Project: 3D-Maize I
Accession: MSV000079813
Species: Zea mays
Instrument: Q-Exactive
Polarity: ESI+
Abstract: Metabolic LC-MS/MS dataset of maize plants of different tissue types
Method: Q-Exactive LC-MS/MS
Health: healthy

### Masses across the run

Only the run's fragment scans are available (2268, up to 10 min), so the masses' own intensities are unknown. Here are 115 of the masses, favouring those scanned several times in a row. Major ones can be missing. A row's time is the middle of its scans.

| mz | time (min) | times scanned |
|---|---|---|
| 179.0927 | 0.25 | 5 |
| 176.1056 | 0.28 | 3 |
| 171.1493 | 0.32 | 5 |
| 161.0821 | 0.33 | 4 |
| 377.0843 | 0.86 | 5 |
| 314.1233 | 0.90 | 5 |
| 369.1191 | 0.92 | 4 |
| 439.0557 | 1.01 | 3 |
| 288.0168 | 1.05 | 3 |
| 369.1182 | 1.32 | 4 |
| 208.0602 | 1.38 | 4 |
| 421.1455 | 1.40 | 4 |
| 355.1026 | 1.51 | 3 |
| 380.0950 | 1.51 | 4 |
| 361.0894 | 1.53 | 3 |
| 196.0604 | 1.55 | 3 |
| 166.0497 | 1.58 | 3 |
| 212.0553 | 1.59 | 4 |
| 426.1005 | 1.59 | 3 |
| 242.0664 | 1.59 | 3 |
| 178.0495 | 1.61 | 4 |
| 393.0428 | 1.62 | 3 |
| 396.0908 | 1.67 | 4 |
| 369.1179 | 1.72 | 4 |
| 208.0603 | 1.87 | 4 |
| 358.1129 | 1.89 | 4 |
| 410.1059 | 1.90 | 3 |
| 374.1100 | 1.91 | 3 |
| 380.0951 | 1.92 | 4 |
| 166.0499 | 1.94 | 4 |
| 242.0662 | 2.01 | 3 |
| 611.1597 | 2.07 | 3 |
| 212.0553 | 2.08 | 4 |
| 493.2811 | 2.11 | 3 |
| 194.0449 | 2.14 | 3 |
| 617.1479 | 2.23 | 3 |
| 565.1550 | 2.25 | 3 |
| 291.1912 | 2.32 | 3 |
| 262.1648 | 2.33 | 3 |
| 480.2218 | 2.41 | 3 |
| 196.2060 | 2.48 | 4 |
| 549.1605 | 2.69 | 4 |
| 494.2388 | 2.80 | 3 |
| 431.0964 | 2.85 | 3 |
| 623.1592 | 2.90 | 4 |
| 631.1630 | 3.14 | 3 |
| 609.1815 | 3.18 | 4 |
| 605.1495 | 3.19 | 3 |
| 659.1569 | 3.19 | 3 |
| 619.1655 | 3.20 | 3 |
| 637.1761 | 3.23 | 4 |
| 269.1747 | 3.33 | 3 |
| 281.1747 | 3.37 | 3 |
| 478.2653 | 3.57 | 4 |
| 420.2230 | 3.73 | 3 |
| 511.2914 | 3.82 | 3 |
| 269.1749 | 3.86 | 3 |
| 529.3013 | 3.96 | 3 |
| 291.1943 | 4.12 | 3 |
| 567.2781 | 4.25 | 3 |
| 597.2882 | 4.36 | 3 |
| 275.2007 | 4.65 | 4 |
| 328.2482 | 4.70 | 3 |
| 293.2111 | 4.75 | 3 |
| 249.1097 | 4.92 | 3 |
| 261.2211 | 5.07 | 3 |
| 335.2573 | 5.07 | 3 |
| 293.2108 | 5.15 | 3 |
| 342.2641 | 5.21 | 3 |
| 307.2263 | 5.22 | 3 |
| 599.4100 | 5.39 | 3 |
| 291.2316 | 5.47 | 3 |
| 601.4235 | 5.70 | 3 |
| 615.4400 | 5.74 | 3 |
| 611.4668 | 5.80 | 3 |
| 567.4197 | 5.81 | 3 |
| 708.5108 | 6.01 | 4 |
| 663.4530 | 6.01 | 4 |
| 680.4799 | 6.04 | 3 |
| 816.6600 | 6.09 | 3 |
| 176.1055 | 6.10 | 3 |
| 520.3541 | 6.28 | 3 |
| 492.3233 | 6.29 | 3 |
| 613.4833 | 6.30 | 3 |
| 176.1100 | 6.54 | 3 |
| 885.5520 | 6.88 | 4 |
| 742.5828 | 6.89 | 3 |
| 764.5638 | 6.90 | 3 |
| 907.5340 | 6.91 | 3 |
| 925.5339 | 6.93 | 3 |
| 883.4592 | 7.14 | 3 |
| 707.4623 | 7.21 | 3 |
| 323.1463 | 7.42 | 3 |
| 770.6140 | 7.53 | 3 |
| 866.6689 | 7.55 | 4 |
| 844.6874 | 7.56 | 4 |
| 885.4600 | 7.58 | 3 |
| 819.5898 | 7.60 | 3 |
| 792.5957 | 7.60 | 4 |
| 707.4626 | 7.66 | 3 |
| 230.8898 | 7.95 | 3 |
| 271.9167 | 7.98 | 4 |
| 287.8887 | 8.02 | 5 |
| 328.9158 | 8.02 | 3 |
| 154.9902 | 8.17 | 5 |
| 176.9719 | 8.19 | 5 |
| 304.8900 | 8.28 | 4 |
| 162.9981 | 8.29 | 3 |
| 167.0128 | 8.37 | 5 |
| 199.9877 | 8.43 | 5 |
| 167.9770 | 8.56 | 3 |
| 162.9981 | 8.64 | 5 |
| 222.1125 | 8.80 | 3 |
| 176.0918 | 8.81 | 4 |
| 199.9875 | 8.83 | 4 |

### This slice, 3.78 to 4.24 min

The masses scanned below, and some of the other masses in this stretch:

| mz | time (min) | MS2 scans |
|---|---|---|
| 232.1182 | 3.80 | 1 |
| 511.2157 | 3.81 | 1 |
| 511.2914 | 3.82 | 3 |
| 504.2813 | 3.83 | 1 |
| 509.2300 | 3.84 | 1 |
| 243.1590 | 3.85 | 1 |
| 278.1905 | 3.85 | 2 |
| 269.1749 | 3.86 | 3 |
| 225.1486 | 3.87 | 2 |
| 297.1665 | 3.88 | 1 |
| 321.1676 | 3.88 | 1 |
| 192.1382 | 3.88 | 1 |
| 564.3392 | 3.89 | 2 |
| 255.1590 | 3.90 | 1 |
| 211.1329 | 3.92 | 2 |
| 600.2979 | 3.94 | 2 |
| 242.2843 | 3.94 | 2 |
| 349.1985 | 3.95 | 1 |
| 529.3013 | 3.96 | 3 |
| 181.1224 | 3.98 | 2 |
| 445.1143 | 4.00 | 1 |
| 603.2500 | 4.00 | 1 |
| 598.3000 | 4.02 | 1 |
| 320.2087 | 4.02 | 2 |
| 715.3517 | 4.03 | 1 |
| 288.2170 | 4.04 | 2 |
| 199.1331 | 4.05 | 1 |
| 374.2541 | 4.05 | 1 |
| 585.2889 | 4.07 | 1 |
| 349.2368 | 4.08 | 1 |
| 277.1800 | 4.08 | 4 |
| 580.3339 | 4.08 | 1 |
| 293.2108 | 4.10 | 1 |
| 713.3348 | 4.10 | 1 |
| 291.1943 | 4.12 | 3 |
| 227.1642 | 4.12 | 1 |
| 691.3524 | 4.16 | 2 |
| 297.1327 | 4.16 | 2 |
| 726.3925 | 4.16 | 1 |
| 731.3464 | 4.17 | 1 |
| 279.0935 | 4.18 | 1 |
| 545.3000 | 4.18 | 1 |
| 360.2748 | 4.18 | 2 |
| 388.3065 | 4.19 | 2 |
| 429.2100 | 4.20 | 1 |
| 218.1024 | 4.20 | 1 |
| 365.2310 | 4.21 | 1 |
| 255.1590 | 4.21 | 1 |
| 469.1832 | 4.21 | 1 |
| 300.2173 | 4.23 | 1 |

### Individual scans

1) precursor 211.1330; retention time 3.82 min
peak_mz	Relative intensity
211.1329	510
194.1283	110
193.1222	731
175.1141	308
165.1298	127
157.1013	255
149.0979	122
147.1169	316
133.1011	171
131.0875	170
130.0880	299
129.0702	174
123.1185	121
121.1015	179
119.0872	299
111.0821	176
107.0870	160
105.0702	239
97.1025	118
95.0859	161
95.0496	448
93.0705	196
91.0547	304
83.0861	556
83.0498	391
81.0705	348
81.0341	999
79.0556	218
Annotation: Ion formula C12H19O3+; adduct and structure open. Estimated probability 1.00.
Annotated peaks: 81.0341 = C5H5O+ | 81.0705 = C6H9+ | 83.0498 = C5H7O+ | 83.0861 = C6H11+ | 91.0547 = C7H7+ | 93.0705 = C7H9+ | 95.0496 = C6H7O+ | 95.0859 = C7H11+ | 105.0702 = C8H9+ | 129.0702 = C10H9+ | 133.1011 = C10H13+ | 147.1169 = C11H15+ | 157.1013 = C12H13+ | 193.1222 = C12H17O2+ | 211.1329 = C12H19O3+ precursor

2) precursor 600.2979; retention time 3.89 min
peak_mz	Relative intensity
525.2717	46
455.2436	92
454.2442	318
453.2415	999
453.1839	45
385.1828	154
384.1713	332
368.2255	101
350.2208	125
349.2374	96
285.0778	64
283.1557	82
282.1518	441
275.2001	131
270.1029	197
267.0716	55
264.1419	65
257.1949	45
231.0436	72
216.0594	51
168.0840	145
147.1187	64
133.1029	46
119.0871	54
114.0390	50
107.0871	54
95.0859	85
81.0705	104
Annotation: Low-mass fragments fit 95.0859 C7H11+, 81.0705 C6H9+. Formula: undetermined. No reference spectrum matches.

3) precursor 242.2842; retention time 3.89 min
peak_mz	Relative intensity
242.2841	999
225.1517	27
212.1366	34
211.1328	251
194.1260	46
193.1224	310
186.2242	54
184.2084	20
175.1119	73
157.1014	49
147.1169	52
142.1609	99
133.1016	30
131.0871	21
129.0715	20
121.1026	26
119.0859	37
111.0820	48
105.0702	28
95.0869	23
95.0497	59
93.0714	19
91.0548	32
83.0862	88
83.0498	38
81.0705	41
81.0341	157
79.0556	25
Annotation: Ion formula C16H36N+; adduct and structure open.

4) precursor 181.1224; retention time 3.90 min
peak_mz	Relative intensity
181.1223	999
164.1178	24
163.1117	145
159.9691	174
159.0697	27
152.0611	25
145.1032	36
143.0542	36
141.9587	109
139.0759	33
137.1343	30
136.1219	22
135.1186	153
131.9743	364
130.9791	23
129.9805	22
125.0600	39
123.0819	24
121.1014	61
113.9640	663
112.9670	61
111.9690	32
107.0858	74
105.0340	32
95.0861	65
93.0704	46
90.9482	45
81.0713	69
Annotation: Ion formula C11H17O2+; adduct and structure open. This scan alone may not settle the call. Some main peaks are unassigned, so the spectrum may be mixed.

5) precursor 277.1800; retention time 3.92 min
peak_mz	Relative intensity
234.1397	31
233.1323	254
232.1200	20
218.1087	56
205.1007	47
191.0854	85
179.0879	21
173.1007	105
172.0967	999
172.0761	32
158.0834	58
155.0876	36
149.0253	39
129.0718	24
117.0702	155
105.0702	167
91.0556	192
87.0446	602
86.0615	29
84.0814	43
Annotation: Best ion formula, uncertain: C17H25O3+. The call may need more than this one scan. Some main peaks are unassigned, so the spectrum may be mixed.

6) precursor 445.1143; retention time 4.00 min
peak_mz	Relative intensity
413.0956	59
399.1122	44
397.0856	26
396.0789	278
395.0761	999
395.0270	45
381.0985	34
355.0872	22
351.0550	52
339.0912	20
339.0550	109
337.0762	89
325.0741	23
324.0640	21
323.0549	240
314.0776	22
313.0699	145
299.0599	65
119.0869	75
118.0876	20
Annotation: Best ion formula, uncertain: C22H21O10+. This scan alone may not settle the call. Estimated probability 0.64.
Annotated peaks: 313.0699 = C17H13O6+ | 323.0549 = C18H11O6+ | 395.0761 = C21H15O8+

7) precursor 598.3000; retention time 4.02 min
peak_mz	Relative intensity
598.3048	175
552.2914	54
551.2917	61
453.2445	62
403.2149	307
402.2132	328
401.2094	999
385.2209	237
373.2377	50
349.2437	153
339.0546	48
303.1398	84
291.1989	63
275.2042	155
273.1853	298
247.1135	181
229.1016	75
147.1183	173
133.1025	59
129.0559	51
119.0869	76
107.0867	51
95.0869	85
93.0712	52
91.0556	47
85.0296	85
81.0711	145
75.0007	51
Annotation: Low-mass fragments fit 129.0559 C6H9O3+, 107.0867 C8H11+. Formula: undetermined. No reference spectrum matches.

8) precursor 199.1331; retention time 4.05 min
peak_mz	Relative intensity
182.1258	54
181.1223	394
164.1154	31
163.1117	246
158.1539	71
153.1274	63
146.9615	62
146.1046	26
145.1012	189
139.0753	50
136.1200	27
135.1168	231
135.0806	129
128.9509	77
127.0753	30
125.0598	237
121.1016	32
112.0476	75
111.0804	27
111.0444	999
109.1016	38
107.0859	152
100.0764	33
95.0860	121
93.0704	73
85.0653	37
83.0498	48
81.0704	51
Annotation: Ion formula C11H19O3+; adduct and structure open. Estimated probability 1.00.
Annotated peaks: 81.0704 = C6H9+ | 83.0498 = C5H7O+ | 93.0704 = C7H9+ | 95.0860 = C7H11+ | 107.0859 = C8H11+ | 111.0444 = C6H7O2+ | 125.0598 = C7H9O2+ | 135.0806 = C9H11O+ | 135.1168 = C10H15+ | 139.0753 = C8H11O2+ | 145.1012 = C11H13+ | 153.1274 = C10H17O+ | 163.1117 = C11H15O+ | 181.1223 = C11H17O2+

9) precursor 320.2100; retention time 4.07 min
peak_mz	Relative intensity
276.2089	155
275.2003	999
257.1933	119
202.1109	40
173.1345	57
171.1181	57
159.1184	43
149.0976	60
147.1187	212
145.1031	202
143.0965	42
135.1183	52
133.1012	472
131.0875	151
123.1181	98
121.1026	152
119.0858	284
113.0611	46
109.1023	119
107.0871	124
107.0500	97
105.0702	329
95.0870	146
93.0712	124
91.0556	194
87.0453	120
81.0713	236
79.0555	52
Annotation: Best ion formula, uncertain: C16H31KN3O+. This ion alone may not settle the call.

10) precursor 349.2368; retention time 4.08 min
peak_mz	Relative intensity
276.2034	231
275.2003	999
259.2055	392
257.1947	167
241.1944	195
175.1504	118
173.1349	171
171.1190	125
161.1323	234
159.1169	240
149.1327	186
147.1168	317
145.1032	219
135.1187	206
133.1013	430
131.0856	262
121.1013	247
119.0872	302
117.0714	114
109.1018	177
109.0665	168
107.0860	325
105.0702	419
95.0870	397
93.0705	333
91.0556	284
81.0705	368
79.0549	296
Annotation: Ion formula C21H33O4+; adduct and structure open. Estimated probability 1.00.
Annotated peaks: 79.0549 = C6H7+ | 81.0705 = C6H9+ | 93.0705 = C7H9+ | 105.0702 = C8H9+ | 107.0860 = C8H11+ | 109.1018 = C8H13+ | 131.0856 = C10H11+ | 133.1013 = C10H13+ | 147.1168 = C11H15+ | 149.1327 = C11H17+ | 159.1169 = C12H15+ | 161.1323 = C12H17+ | 241.1944 = C18H25+ | 259.2055 = C18H27O+ | 275.2003 = C18H27O2+
Ranked candidates for C21H34O5 [M+H-H2O]+: 38% CCC=CCC1C(=O)C=CC1CCCCCCCC(=O)OCC(O)CO | 62% not listed

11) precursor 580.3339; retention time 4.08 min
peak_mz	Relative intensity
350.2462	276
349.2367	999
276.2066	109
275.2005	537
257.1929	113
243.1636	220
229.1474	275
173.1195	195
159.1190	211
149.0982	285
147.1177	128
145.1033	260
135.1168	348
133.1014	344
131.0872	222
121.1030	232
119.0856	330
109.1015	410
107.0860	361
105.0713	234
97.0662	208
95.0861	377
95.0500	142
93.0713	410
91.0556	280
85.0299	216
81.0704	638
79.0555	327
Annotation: Ion formula C27H50NO12+; adduct and structure open. This ion alone may not settle the call. Estimated probability 0.94.
Annotated peaks: 81.0704 = C6H9+ | 95.0500 = C6H7O+ | 95.0861 = C7H11+ | 107.0860 = C8H11+ | 109.1015 = C8H13+ | 119.0856 = C9H11+ | 133.1014 = C10H13+ | 135.1168 = C10H15+ | 147.1177 = C11H15+ | 173.1195 = C12H15N+• | 229.1474 = C15H19NO+• | 243.1636 = C16H21NO+• | 275.2005 = C18H27O2+ | 350.2462 = C21H34O4+•

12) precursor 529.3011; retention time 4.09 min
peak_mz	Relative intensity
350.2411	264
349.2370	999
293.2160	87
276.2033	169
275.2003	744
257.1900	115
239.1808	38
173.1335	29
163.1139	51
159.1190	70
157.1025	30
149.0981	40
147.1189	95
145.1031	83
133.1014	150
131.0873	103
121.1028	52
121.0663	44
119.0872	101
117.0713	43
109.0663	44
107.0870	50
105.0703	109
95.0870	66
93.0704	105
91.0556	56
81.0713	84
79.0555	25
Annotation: Ion formula C27H45O10+; adduct and structure open. This ion alone may not settle the call. Estimated probability 0.94.
Annotated peaks: 93.0704 = C7H9+ | 105.0703 = C8H9+ | 133.1014 = C10H13+ | 257.1900 = C18H25O+ | 275.2003 = C18H27O2+ | 349.2370 = C21H33O4+

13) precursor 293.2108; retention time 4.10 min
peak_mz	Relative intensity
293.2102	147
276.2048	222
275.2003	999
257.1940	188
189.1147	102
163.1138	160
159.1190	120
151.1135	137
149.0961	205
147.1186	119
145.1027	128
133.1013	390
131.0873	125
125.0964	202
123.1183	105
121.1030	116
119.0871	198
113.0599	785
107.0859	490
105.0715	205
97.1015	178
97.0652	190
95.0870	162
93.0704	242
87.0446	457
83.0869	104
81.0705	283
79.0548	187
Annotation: Ion formula C18H29O3+; adduct and structure open. Estimated probability 1.00.
Annotated peaks: 79.0548 = C6H7+ | 81.0705 = C6H9+ | 87.0446 = C4H7O2+ | 93.0704 = C7H9+ | 97.0652 = C6H9O+ | 97.1015 = C7H13+ | 107.0859 = C8H11+ | 113.0599 = C6H9O2+ | 125.0964 = C8H13O+ | 133.1013 = C10H13+ | 149.0961 = C10H13O+ | 275.2003 = C18H27O2+ | 293.2102 = C18H29O3+ precursor

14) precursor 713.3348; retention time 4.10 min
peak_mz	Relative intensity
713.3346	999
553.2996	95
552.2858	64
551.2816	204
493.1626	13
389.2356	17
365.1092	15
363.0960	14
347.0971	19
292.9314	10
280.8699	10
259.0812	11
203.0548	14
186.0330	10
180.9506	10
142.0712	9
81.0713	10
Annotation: Likely formula C33H54O15 ([M+Na]+, ion C33H54NaO15+). Estimated probability 0.94.
Annotated peaks: 203.0548 = C8H11O6+ | 259.0812 = C11H15O7+ | 365.1092 = C14H21O11+ | 551.2816 = C27H44NaO10+ | 713.3346 = C33H54NaO15+ precursor

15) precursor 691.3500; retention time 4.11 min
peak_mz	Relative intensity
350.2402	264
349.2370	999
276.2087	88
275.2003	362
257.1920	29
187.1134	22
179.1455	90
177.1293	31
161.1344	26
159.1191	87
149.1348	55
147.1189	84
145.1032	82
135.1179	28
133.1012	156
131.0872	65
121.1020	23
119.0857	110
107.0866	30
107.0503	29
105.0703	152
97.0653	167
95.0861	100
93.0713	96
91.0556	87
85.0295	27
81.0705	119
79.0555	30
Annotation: Appears at about the same time as scan 14, and together they fit one molecule, C33H54O15, as [M+Na]+ there and [M+H]+ here. That would make the ion C33H55O15+.
Annotated peaks: 81.0705 = C6H9+ | 95.0861 = C7H11+ | 97.0653 = C6H9O+ | 105.0703 = C8H9+ | 119.0857 = C9H11+ | 133.1012 = C10H13+ | 275.2003 = C18H27O2+ | 349.2370 = C21H33O4+

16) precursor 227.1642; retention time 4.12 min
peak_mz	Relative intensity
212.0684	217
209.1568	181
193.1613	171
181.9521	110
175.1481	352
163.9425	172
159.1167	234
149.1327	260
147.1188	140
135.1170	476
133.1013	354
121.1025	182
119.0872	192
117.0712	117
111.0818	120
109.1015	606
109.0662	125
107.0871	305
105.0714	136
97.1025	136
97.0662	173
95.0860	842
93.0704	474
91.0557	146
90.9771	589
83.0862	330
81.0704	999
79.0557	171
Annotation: Ion formula C13H23O3+; adduct and structure open. Estimated probability 1.00.
Annotated peaks: 81.0704 = C6H9+ | 83.0862 = C6H11+ | 93.0704 = C7H9+ | 95.0860 = C7H11+ | 109.1015 = C8H13+ | 133.1013 = C10H13+ | 135.1170 = C10H15+ | 149.1327 = C11H17+ | 159.1167 = C12H15+

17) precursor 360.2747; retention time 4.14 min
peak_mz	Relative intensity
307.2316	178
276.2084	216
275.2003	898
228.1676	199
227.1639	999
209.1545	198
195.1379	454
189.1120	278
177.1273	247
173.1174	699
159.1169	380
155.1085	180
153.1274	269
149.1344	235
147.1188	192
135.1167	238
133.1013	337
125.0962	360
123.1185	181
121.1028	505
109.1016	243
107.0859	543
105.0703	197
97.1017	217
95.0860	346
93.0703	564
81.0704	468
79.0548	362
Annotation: Likely formula C19H34O5 ([M+NH4]+, ion C19H38NO5+). Estimated probability 0.92.
Annotated peaks: 79.0548 = C6H7+ | 81.0704 = C6H9+ | 93.0703 = C7H9+ | 95.0860 = C7H11+ | 97.1017 = C7H13+ | 105.0703 = C8H9+ | 107.0859 = C8H11+ | 109.1016 = C8H13+ | 125.0962 = C8H13O+ | 133.1013 = C10H13+ | 135.1167 = C10H15+ | 153.1274 = C10H17O+ | 159.1169 = C12H15+ | 173.1174 = C9H17O3+ | 177.1273 = C12H17O+ | 189.1120 = C9H17O4+ | 195.1379 = C12H19O2+ | 227.1639 = C13H23O3+ | 275.2003 = C18H27O2+ | 276.2084 = C18H28O2+•

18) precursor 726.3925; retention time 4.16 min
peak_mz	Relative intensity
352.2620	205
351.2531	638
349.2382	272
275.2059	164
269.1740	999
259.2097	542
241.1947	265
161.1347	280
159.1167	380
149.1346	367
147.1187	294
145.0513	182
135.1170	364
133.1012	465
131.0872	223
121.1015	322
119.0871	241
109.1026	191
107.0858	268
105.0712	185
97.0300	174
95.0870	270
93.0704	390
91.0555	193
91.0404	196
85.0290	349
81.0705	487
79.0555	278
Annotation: Best ion formula, uncertain: C33H60NO16+. Estimated probability 0.56.
Annotated peaks: 81.0705 = C6H9+ | 85.0290 = C4H5O2+ | 93.0704 = C7H9+ | 107.0858 = C8H11+ | 133.1012 = C10H13+ | 135.1170 = C10H15+ | 159.1167 = C12H15+ | 241.1947 = C18H25+ | 269.1740 = C15H25O4+ | 349.2382 = C21H33O4+ | 351.2531 = C21H35O4+ | 352.2620 = C21H36O4+•

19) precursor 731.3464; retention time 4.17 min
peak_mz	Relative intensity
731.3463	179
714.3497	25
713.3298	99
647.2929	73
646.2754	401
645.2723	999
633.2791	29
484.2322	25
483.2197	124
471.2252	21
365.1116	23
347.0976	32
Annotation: Best ion formula, uncertain: C33H56NaO16+. This ion alone may not settle the call. Estimated probability 0.72.
Annotated peaks: 483.2197 = C22H36NaO10+ | 645.2723 = C28H46NaO15+ | 731.3463 = C33H56NaO16+ precursor

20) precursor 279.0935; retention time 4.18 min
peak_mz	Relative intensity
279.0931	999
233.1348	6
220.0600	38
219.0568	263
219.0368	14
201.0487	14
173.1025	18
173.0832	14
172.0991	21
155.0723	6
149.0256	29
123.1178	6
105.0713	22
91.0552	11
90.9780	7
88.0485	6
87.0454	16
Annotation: Best ion formula, uncertain: C18H16OP+.

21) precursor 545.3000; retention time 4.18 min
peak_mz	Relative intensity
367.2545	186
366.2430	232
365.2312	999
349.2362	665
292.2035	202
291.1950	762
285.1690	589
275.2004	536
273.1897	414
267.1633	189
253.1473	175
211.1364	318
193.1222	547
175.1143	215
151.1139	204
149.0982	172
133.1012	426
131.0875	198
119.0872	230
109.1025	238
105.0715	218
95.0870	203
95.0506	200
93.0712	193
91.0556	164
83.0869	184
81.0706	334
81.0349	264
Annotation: Low-mass fragments fit 133.1012 C10H13+, 81.0706 C6H9+. Formula: undetermined. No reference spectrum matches.

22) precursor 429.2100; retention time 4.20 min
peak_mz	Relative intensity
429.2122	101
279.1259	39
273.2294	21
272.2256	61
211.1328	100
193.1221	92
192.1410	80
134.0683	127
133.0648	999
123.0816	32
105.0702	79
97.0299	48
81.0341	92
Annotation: Low-mass fragments fit 105.0702 C8H9+, 81.0341 C5H5O+. Formula: undetermined. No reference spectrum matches.

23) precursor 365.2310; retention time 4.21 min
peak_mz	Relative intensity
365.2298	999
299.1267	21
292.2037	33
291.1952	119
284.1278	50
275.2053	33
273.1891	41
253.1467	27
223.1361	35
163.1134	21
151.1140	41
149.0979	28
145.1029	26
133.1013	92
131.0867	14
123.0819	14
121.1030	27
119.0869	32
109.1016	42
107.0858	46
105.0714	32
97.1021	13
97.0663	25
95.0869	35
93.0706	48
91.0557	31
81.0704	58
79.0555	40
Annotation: Comes out with scan 17, and the two masses fit one molecule, C19H34O5, as [M+NH4]+ there and [M+Na]+ here. Going by this scan only: Low-mass fragments fit 133.1013 C10H13+, 131.0867 C10H11+, 109.1016 C8H13+, 107.0858 C8H11+, 97.1021 C7H13+, 93.0706 C7H9+, 81.0704 C6H9+. Formula: undetermined. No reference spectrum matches.

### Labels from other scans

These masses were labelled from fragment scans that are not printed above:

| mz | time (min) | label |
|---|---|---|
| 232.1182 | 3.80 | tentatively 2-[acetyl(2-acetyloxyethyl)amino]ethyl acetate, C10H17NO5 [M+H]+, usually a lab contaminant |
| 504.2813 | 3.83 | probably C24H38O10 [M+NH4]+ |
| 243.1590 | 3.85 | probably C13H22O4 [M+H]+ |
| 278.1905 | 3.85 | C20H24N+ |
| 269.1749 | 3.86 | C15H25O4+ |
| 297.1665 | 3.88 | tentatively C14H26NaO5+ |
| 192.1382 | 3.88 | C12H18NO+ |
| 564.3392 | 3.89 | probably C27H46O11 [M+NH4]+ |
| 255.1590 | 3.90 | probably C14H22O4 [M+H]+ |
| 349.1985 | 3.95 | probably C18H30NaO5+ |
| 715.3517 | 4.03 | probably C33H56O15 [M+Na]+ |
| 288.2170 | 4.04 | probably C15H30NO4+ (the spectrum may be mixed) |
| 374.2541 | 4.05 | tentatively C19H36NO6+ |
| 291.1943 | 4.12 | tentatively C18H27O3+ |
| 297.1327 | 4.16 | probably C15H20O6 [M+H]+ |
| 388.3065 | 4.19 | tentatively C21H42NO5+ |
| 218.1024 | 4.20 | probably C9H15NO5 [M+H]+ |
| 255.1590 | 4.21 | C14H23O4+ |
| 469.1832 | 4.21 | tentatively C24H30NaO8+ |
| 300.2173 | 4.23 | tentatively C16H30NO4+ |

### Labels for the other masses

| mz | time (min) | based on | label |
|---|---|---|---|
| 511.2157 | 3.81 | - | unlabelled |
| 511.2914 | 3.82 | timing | probably [M+H-2H2O]+ of the molecule that gives 564.3392 (C27H46O11) |
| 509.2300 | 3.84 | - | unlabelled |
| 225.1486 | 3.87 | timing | probably [M+H-H2O]+ of the molecule that gives 243.1590 (C13H22O4) |
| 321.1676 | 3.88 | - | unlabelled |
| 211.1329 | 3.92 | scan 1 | C12H19O3+ |
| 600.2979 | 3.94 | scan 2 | unlabelled |
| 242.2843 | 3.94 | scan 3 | probably C16H36N+ |
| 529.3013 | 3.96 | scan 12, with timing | probably [M+H-H2O]+ of the molecule that gives 564.3392 (C27H46O11) |
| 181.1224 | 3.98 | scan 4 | probably C11H17O2+ (the spectrum may be mixed) |
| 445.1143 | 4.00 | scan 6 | tentatively C22H21O10+ |
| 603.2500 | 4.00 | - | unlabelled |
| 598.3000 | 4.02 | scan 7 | unlabelled |
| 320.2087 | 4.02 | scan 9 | tentatively C16H31KN3O+ |
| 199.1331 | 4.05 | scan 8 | C11H19O3+ |
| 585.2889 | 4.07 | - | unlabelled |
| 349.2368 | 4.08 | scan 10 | C21H33O4+ |
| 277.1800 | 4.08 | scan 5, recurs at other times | tentatively C17H25O3+ (the spectrum may be mixed) (perhaps background, or a peak's tail) |
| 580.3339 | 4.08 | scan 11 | probably C27H50NO12+ |
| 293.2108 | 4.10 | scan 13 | C18H29O3+ |
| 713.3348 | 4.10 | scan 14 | probably C33H54O15 [M+Na]+ |
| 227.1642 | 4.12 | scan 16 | C13H23O3+ |
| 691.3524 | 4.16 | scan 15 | tentatively C33H55O15+ |
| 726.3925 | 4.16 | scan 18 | tentatively C33H60NO16+ |
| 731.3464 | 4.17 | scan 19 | tentatively C33H56NaO16+ |
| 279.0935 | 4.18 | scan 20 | tentatively C18H16OP+ |
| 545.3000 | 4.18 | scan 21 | unlabelled |
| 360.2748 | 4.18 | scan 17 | probably C19H34O5 [M+NH4]+ |
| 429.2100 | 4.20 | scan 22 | unlabelled |
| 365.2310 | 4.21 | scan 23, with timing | probably [M+Na]+ of the molecule that gives 360.2748 (C19H34O5) |

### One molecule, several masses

- At 3.85 min, 2 masses probably come from one molecule, C13H22O4: 243.1590 [M+H]+ and 225.1486 [M+H-H2O]+.
- At 3.89 min, 3 masses probably come from one molecule, C27H46O11: 564.3392 [M+NH4]+, 529.3013 [M+H-H2O]+ and 511.2914 [M+H-2H2O]+.
- At 4.18 min, 2 masses probably come from one molecule, C19H34O5: 360.2748 [M+NH4]+ and 365.2310 [M+Na]+.